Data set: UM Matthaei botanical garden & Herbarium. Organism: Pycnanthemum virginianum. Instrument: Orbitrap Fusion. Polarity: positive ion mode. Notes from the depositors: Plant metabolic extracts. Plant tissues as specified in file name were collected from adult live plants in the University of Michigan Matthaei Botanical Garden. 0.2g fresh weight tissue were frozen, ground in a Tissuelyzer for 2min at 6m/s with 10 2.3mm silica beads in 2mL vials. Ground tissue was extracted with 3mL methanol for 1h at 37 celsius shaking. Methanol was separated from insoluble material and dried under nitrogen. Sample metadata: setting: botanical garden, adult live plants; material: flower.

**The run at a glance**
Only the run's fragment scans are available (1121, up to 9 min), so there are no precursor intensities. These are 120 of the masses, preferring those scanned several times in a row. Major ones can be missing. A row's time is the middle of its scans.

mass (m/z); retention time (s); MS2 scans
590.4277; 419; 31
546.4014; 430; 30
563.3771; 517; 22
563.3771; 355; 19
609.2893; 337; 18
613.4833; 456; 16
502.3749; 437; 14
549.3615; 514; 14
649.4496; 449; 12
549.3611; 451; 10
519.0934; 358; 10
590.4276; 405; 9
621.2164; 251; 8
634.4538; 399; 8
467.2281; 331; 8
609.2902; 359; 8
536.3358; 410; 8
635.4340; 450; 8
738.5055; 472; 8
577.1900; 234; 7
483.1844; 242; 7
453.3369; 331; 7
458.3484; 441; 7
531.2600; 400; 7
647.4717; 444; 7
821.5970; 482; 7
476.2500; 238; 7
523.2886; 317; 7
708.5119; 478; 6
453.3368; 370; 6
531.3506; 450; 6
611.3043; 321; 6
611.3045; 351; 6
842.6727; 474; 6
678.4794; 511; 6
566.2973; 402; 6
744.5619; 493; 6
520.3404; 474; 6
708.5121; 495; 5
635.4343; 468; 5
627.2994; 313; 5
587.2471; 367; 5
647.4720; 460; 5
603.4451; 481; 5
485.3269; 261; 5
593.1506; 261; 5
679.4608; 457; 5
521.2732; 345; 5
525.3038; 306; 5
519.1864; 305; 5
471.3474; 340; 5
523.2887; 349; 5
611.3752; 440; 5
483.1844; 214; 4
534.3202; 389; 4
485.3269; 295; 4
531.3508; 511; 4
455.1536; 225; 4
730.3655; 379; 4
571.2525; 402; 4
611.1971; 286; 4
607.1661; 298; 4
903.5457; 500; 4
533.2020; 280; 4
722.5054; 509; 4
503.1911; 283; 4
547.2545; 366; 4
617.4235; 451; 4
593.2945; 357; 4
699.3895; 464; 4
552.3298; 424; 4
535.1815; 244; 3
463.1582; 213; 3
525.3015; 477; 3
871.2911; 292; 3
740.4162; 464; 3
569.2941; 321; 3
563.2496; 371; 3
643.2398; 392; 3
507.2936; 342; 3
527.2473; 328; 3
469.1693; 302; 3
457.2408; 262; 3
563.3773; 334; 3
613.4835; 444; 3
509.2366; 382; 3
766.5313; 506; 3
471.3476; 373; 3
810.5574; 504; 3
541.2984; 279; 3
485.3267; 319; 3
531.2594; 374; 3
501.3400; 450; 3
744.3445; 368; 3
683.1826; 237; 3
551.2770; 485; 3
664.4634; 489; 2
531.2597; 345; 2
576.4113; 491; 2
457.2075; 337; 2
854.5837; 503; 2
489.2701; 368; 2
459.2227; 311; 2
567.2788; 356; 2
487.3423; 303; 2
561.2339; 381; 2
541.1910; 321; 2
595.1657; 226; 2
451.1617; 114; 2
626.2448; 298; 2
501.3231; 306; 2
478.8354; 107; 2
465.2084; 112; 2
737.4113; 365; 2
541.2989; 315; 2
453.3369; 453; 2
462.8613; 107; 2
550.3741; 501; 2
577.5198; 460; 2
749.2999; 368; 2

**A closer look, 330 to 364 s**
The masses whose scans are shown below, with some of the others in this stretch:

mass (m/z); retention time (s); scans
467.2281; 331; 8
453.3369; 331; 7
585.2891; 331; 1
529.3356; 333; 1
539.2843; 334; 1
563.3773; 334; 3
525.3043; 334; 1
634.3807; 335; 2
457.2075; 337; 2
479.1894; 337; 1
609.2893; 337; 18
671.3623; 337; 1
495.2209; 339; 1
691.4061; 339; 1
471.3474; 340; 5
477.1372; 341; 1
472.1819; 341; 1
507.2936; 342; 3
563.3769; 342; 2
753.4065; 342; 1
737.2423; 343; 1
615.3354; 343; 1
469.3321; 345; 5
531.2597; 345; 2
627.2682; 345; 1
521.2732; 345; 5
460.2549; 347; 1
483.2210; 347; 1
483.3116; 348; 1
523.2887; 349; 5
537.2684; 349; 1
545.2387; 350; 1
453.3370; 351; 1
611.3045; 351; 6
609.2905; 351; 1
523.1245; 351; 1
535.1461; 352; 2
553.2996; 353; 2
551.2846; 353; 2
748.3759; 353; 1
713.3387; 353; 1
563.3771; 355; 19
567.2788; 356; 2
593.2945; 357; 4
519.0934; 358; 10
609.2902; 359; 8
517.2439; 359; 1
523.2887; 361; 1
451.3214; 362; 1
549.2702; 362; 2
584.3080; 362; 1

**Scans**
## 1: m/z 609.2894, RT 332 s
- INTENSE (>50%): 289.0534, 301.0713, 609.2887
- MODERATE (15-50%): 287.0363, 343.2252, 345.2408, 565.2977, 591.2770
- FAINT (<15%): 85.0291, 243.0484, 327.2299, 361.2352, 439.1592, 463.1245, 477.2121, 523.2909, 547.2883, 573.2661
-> Likely formula C29H46O12 ([M+Na]+, ion C29H46NaO12+). Class: Prenol lipids.

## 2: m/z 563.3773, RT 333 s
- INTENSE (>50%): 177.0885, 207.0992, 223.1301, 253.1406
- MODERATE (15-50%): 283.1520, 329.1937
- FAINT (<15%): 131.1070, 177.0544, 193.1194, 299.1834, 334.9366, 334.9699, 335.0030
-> Ranked ion formulas (unconfirmed): C27H56NaO10+ 0.64. Top candidate: [M+Na]+ of C27H56O10. Fragments with one fitting formula: 131.1070 C7H15O2+.

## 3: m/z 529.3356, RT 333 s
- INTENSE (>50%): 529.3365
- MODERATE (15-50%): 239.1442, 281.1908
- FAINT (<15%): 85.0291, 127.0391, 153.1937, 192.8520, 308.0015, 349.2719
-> Ion formula probably C28H49O9+. This scan alone may not settle the call.

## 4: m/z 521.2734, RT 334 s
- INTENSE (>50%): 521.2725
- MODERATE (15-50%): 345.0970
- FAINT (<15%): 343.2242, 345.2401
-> The ion is C26H42NaO9+. This scan alone may not settle the call.

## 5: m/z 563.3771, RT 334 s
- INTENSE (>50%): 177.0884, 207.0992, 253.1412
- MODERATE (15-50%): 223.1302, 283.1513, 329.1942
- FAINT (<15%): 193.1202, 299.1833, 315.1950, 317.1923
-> Ranked ion formulas (unconfirmed): C27H56NaO10+ 0.72. Top candidate: [M+Na]+ of C27H56O10.

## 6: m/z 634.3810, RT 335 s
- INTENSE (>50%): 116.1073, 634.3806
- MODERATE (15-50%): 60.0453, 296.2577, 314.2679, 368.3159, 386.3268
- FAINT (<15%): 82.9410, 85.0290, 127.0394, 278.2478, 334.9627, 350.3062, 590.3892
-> Ion formula probably C31H56NO12+. This ion alone may not settle the call.

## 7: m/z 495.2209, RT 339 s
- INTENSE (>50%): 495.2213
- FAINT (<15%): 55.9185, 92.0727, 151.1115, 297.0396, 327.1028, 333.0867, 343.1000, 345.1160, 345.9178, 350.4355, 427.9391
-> Ion formula probably C23H36NaO10+. This scan alone may not settle the call.

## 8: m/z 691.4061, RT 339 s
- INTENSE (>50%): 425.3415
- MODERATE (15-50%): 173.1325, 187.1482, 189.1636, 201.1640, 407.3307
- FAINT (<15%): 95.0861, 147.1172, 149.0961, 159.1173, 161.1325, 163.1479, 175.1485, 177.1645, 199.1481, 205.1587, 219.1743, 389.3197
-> The ion is C38H59O11+.

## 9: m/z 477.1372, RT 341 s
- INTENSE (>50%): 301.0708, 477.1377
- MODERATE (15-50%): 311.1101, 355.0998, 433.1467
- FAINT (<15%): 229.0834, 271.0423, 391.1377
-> Likely formula C21H26O11 ([M+Na]+, ion C21H26NaO11+).
Chance of each structure for C21H26O11 [M+Na]+: 14% CC(=CCOC(=O)c1ccccc1)COC1OC(COC(=O)CC(=O)O)C(O)C(O)C1O (in silico); 86% none of these

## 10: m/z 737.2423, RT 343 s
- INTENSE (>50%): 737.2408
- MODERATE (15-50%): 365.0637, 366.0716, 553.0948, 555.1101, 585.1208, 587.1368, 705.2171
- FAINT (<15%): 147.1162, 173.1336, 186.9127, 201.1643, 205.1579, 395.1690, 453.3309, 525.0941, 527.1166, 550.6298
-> Mass differences fit CH4O to 705.2171.

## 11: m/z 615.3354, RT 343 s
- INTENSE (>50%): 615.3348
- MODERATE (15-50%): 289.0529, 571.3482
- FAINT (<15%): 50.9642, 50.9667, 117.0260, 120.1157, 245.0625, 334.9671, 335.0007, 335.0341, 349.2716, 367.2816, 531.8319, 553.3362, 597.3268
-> Likely formula C29H52O12 ([M+Na]+, ion C29H52NaO12+).

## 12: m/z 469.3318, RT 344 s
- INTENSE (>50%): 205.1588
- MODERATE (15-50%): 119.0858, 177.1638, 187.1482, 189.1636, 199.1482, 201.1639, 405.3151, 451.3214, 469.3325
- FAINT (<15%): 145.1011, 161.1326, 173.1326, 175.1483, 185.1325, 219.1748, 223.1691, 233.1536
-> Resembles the [M+H]+ spectrum of Maslinic acid (CC1(C)CCC2(C(=O)O)CCC3(C)C(=CCC4C5(C)CC(O)C(O)C(C)(C)C5CCC43C)C2C1, m/z 473.3625); the precursor differs by -H4. That gives C30H44O4 ([M+H]+). The scaffold is a hypothesis.

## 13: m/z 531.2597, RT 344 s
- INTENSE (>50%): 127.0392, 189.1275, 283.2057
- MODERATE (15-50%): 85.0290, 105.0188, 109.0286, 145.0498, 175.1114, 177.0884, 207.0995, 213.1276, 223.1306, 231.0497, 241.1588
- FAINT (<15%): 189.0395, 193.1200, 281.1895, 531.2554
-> Ion formula probably C29H39O9+. This scan alone may not settle the call.

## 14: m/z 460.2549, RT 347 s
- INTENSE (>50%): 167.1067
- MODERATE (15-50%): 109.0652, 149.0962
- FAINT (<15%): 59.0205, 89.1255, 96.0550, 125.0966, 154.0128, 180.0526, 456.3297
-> Ion formula probably C22H38NO9+. This ion alone may not settle the call.

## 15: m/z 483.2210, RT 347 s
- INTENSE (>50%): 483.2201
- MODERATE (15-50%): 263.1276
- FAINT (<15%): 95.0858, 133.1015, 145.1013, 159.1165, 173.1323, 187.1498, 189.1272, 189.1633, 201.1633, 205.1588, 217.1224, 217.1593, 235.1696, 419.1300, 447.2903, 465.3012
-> Likely formula C22H36O10 ([M+Na]+, ion C22H36NaO10+). This ion alone may not settle the call.

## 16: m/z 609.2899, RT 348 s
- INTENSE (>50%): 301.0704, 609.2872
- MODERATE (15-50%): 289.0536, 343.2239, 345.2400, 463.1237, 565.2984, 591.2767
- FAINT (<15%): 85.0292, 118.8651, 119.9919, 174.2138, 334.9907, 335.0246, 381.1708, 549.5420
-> Likely formula C29H46O12 ([M+Na]+, ion C29H46NaO12+).

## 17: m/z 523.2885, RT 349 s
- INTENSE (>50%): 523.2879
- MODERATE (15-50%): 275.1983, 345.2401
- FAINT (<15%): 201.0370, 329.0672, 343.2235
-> Peaks explained: 345.2401 C20H34NaO3+, 275.1983 C16H28NaO2+, 201.0370 C6H10NaO6+. Likely formula C26H44O9 ([M+Na]+, ion C26H44NaO9+). Class: Prenol lipids.

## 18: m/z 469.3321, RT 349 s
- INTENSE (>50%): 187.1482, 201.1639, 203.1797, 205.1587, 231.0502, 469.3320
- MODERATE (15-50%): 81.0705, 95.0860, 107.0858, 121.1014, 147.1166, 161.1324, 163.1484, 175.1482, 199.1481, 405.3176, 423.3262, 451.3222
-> Formula C30H44O4 ([M+H]+), rings plus double bonds: 9. No structure assigned.

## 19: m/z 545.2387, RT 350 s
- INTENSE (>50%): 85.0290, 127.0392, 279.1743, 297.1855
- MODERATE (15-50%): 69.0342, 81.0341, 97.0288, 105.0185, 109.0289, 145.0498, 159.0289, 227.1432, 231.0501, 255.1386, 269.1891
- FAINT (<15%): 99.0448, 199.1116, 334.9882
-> Likely formula C29H36O10 ([M+H]+, ion C29H37O10+).

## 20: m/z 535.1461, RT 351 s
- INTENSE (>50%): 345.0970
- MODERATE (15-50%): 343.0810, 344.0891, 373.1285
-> Ranked ion formulas (unconfirmed): C25H27O13+ 0.82. Top candidate: [M+H]+ of C25H26O13. Assuming C25H27O13+: peaks explained: 345.0970 C18H17O7+, 343.0810 C18H15O7+.

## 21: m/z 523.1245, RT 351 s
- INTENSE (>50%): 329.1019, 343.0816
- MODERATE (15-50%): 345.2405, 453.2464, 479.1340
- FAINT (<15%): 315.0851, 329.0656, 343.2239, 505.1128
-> Ranked ion formulas (unconfirmed): C25H25ClN2NaO7+ 0.46. Mass differences fit H2O to 505.1128, CO2 to 479.1340.

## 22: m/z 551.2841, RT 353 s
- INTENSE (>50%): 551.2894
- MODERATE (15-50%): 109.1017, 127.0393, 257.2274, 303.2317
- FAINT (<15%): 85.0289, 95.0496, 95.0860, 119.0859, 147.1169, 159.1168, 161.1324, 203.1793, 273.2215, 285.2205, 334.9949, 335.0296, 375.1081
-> Fragments with one fitting formula: 147.1169 C11H15+, 127.0393 C6H7O3+, 119.0859 C9H11+, 109.1017 C8H13+, 95.0860 C7H11+.

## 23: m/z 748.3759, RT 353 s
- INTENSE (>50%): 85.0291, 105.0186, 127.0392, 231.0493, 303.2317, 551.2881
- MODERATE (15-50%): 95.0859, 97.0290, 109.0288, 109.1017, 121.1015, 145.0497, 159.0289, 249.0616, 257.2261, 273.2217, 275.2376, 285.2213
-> Assigned product ions: 303.2317 C20H31O2+, 127.0392 C6H7O3+, 105.0186 C3H5O4+, 85.0291 C4H5O2+. The ion is C35H58NO16+.

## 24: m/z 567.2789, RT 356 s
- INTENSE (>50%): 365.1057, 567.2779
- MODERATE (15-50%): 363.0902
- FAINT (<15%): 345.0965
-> Fragment formulas: 365.1057 C12H22NaO11+, 363.0902 C12H20NaO11+. Ion formula probably C27H44NaO11+.

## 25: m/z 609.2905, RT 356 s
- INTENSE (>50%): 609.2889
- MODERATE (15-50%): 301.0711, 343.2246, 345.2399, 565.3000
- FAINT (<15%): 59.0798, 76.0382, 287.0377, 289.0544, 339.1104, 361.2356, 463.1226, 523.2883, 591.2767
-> Fragment formulas: 345.2399 C20H34NaO3+, 343.2246 C20H32NaO3+. Likely formula C29H46O12 ([M+Na]+, ion C29H46NaO12+).

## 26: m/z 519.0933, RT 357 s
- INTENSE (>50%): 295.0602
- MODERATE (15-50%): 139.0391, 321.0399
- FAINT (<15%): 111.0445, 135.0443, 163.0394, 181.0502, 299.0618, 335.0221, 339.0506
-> Likely formula C27H18O11 ([M+H]+, ion C27H19O11+).
Chance of each structure: 19% globoidnan B, O=C(OC(Cc1ccc(O)c(O)c1)C(=O)O)c1cc2cc(O)c(O)cc2c(-c2ccc(O)c(O)c2)c1C(=O)O as [M+H-H2O]+; 7% O=C(OC(Cc1ccc(O)c(O)c1)C(=O)O)c1cc2cc(O)c(O)cc2c2oc(=O)c3cc(O)ccc3c12 as [M+H]+ (in silico); 74% none of these

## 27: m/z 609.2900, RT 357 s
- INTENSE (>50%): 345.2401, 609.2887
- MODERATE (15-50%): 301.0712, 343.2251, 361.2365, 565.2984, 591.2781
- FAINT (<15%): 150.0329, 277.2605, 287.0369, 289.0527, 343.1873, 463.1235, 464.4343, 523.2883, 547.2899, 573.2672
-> Peaks explained: 565.2984 C28H46NaO10+, 345.2401 C20H34NaO3+. Likely formula C29H46O12 ([M+Na]+, ion C29H46NaO12+).

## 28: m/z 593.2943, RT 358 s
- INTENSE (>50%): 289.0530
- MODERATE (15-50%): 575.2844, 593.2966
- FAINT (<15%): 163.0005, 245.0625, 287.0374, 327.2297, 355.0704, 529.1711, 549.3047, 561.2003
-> Assigned product ions: 575.2844 C29H44NaO10+, 327.2297 C20H32NaO2+, 289.0530 C9H14NaO9+, 287.0374 C9H12NaO9+, 245.0625 C8H14NaO7+, 163.0005 C6H4NaO4+. Likely formula C29H46O11 ([M+Na]+, ion C29H46NaO11+). Class: Prenol lipids.

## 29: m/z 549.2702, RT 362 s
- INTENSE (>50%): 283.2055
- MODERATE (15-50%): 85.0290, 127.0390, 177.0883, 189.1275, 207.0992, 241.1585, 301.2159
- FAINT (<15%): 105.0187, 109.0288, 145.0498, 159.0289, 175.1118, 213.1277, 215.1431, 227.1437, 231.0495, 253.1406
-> Assigned product ions: 283.2055 C20H27O+, 241.1585 C17H21O+, 189.1275 C13H17O+, 127.0390 C6H7O3+. The ion is C29H41O10+.

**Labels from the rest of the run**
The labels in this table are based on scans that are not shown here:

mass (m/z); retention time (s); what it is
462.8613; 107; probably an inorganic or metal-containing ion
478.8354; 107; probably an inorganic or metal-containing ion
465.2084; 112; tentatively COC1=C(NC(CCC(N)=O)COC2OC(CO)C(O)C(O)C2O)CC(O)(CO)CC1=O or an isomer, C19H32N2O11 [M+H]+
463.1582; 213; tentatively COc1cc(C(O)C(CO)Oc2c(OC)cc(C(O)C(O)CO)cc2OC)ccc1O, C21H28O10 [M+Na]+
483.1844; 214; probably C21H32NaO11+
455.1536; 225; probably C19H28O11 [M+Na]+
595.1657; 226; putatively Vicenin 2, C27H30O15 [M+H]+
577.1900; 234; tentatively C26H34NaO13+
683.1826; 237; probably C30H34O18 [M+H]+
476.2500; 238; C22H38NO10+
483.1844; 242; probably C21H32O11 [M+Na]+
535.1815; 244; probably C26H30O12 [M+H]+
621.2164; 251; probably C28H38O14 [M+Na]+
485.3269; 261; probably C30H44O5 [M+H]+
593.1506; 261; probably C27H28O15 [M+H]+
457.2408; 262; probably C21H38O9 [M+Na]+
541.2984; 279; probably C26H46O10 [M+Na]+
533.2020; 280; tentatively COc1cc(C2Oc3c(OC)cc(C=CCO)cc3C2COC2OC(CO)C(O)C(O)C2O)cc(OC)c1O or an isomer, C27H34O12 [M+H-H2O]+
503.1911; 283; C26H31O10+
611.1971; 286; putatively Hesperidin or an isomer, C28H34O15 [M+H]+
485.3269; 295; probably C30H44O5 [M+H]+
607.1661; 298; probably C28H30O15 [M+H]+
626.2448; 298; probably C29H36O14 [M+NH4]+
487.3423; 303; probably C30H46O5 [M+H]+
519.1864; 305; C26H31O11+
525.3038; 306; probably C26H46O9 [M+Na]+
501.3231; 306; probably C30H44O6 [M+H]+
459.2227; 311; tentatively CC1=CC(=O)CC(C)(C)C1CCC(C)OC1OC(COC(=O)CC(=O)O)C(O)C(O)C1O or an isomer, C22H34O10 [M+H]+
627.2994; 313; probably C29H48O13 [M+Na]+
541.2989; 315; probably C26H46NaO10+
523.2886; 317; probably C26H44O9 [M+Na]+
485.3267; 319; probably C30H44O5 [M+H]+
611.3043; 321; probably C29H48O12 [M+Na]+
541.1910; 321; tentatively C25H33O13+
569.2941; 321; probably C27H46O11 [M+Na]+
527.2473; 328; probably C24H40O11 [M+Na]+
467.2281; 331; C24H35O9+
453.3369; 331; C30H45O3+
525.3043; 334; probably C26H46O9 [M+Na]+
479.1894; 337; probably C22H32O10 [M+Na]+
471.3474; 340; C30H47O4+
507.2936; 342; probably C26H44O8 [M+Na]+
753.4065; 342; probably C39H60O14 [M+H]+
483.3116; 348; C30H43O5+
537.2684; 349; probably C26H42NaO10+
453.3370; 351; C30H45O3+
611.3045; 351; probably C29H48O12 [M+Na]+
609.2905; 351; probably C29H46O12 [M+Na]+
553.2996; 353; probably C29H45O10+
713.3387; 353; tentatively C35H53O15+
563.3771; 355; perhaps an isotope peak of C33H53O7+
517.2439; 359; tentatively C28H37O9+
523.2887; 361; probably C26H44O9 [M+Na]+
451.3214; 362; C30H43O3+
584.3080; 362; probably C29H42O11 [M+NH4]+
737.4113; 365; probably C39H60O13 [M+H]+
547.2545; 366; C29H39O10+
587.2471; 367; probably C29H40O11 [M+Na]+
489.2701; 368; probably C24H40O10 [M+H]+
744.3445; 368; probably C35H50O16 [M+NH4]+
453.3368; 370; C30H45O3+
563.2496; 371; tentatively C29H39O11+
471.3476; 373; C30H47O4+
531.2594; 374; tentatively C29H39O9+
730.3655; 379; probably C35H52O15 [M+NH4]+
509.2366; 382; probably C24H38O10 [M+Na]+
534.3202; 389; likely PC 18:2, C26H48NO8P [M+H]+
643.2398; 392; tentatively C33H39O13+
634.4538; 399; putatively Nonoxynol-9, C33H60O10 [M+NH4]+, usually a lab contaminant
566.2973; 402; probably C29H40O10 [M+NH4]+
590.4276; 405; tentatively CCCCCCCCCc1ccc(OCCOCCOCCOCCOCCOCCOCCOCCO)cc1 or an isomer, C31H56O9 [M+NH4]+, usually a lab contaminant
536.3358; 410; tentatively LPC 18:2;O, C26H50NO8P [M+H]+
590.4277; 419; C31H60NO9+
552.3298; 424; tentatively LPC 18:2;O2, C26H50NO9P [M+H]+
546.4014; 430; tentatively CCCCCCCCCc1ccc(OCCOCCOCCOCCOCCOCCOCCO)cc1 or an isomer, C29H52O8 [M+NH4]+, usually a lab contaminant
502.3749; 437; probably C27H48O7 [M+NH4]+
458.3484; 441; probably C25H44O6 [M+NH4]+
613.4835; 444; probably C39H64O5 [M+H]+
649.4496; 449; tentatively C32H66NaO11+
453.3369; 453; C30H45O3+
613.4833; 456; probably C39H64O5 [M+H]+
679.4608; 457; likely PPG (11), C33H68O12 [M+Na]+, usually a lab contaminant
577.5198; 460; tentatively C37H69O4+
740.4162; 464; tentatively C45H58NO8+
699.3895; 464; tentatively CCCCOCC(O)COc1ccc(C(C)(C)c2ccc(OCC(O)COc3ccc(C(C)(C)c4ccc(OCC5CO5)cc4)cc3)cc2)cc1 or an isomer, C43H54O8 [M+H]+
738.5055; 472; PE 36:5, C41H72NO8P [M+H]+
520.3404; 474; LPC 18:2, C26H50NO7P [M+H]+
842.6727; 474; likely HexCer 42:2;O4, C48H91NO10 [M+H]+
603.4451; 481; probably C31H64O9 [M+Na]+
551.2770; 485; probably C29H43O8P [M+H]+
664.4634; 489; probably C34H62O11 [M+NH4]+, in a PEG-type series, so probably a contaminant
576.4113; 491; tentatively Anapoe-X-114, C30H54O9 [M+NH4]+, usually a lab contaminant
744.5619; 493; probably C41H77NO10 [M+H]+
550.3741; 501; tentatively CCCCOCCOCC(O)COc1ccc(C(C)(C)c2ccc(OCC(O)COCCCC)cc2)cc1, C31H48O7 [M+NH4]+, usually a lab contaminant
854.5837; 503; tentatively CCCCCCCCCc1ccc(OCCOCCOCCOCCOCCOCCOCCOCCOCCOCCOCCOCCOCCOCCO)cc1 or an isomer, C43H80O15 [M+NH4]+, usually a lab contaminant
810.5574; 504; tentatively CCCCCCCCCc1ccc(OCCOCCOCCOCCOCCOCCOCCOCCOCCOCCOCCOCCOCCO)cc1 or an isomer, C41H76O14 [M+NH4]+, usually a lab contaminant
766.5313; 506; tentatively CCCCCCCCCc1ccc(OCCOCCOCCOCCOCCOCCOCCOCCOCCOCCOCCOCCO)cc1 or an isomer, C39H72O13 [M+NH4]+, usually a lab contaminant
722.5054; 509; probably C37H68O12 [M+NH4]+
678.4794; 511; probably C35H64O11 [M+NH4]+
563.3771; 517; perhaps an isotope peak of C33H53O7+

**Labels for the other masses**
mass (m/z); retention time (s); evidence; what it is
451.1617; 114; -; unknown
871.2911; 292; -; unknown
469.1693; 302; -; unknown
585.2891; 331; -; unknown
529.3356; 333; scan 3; tentatively C28H49O9+
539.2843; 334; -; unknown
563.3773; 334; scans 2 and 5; unknown
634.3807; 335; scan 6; tentatively C31H56NO12+
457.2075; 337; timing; probably [M+H]+ of the molecule that gives 479.1894 (C22H32O10)
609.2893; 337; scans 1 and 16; probably C29H46O12 [M+Na]+
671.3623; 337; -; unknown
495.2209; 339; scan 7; tentatively C23H36NaO10+
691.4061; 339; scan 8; C38H59O11+
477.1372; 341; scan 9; probably C21H26O11 [M+Na]+
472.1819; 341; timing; probably [M+NH4]+ of the molecule that gives 477.1372 (C21H26O11)
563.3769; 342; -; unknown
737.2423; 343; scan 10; unknown
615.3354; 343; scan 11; probably C29H52O12 [M+Na]+
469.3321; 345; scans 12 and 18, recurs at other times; probably C30H44O4 [M+H]+ (perhaps background, or a peak's tail)
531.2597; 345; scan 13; tentatively C29H39O9+
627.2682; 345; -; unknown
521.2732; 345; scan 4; probably C26H42NaO9+
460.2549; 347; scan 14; tentatively C22H38NO9+
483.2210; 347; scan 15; probably C22H36O10 [M+Na]+
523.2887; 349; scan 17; probably C26H44O9 [M+Na]+
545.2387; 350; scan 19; probably C29H36O10 [M+H]+
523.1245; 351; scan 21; unknown
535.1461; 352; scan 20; unknown
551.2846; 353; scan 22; unknown
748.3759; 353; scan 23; C35H58NO16+
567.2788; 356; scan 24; tentatively C27H44NaO11+
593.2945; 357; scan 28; probably C29H46O11 [M+Na]+
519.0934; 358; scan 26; probably C27H18O11 [M+H]+
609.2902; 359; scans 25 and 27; probably C29H46O12 [M+Na]+
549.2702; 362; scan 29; C29H41O10+
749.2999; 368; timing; probably [M+Na]+ of the molecule that gives 744.3445 (C35H50O16)
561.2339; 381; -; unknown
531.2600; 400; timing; probably [M+H-H2O]+ of the molecule that gives 566.2973 (C29H40O10)
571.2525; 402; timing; probably [M+Na]+ of the molecule that gives 566.2973 (C29H40O10)
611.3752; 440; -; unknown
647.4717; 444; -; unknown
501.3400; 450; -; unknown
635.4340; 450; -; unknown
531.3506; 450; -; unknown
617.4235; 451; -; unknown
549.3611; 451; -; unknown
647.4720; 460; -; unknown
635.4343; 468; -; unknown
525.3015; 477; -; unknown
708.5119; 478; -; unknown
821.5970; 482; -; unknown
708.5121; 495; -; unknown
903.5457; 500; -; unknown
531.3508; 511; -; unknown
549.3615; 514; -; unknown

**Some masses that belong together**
- At 337 s, 2 masses probably come from one molecule, C22H32O10: 479.1894 [M+Na]+ and 457.2075 [M+H]+.
- At 341 s, 2 masses probably come from one molecule, C21H26O11: 477.1372 [M+Na]+ and 472.1819 [M+NH4]+.
- At 368 s, 2 masses probably come from one molecule, C35H50O16: 744.3445 [M+NH4]+ and 749.2999 [M+Na]+.
- At 402 s, 3 masses probably come from one molecule, C29H40O10: 566.2973 [M+NH4]+, 571.2525 [M+Na]+ and 531.2600 [M+H-H2O]+.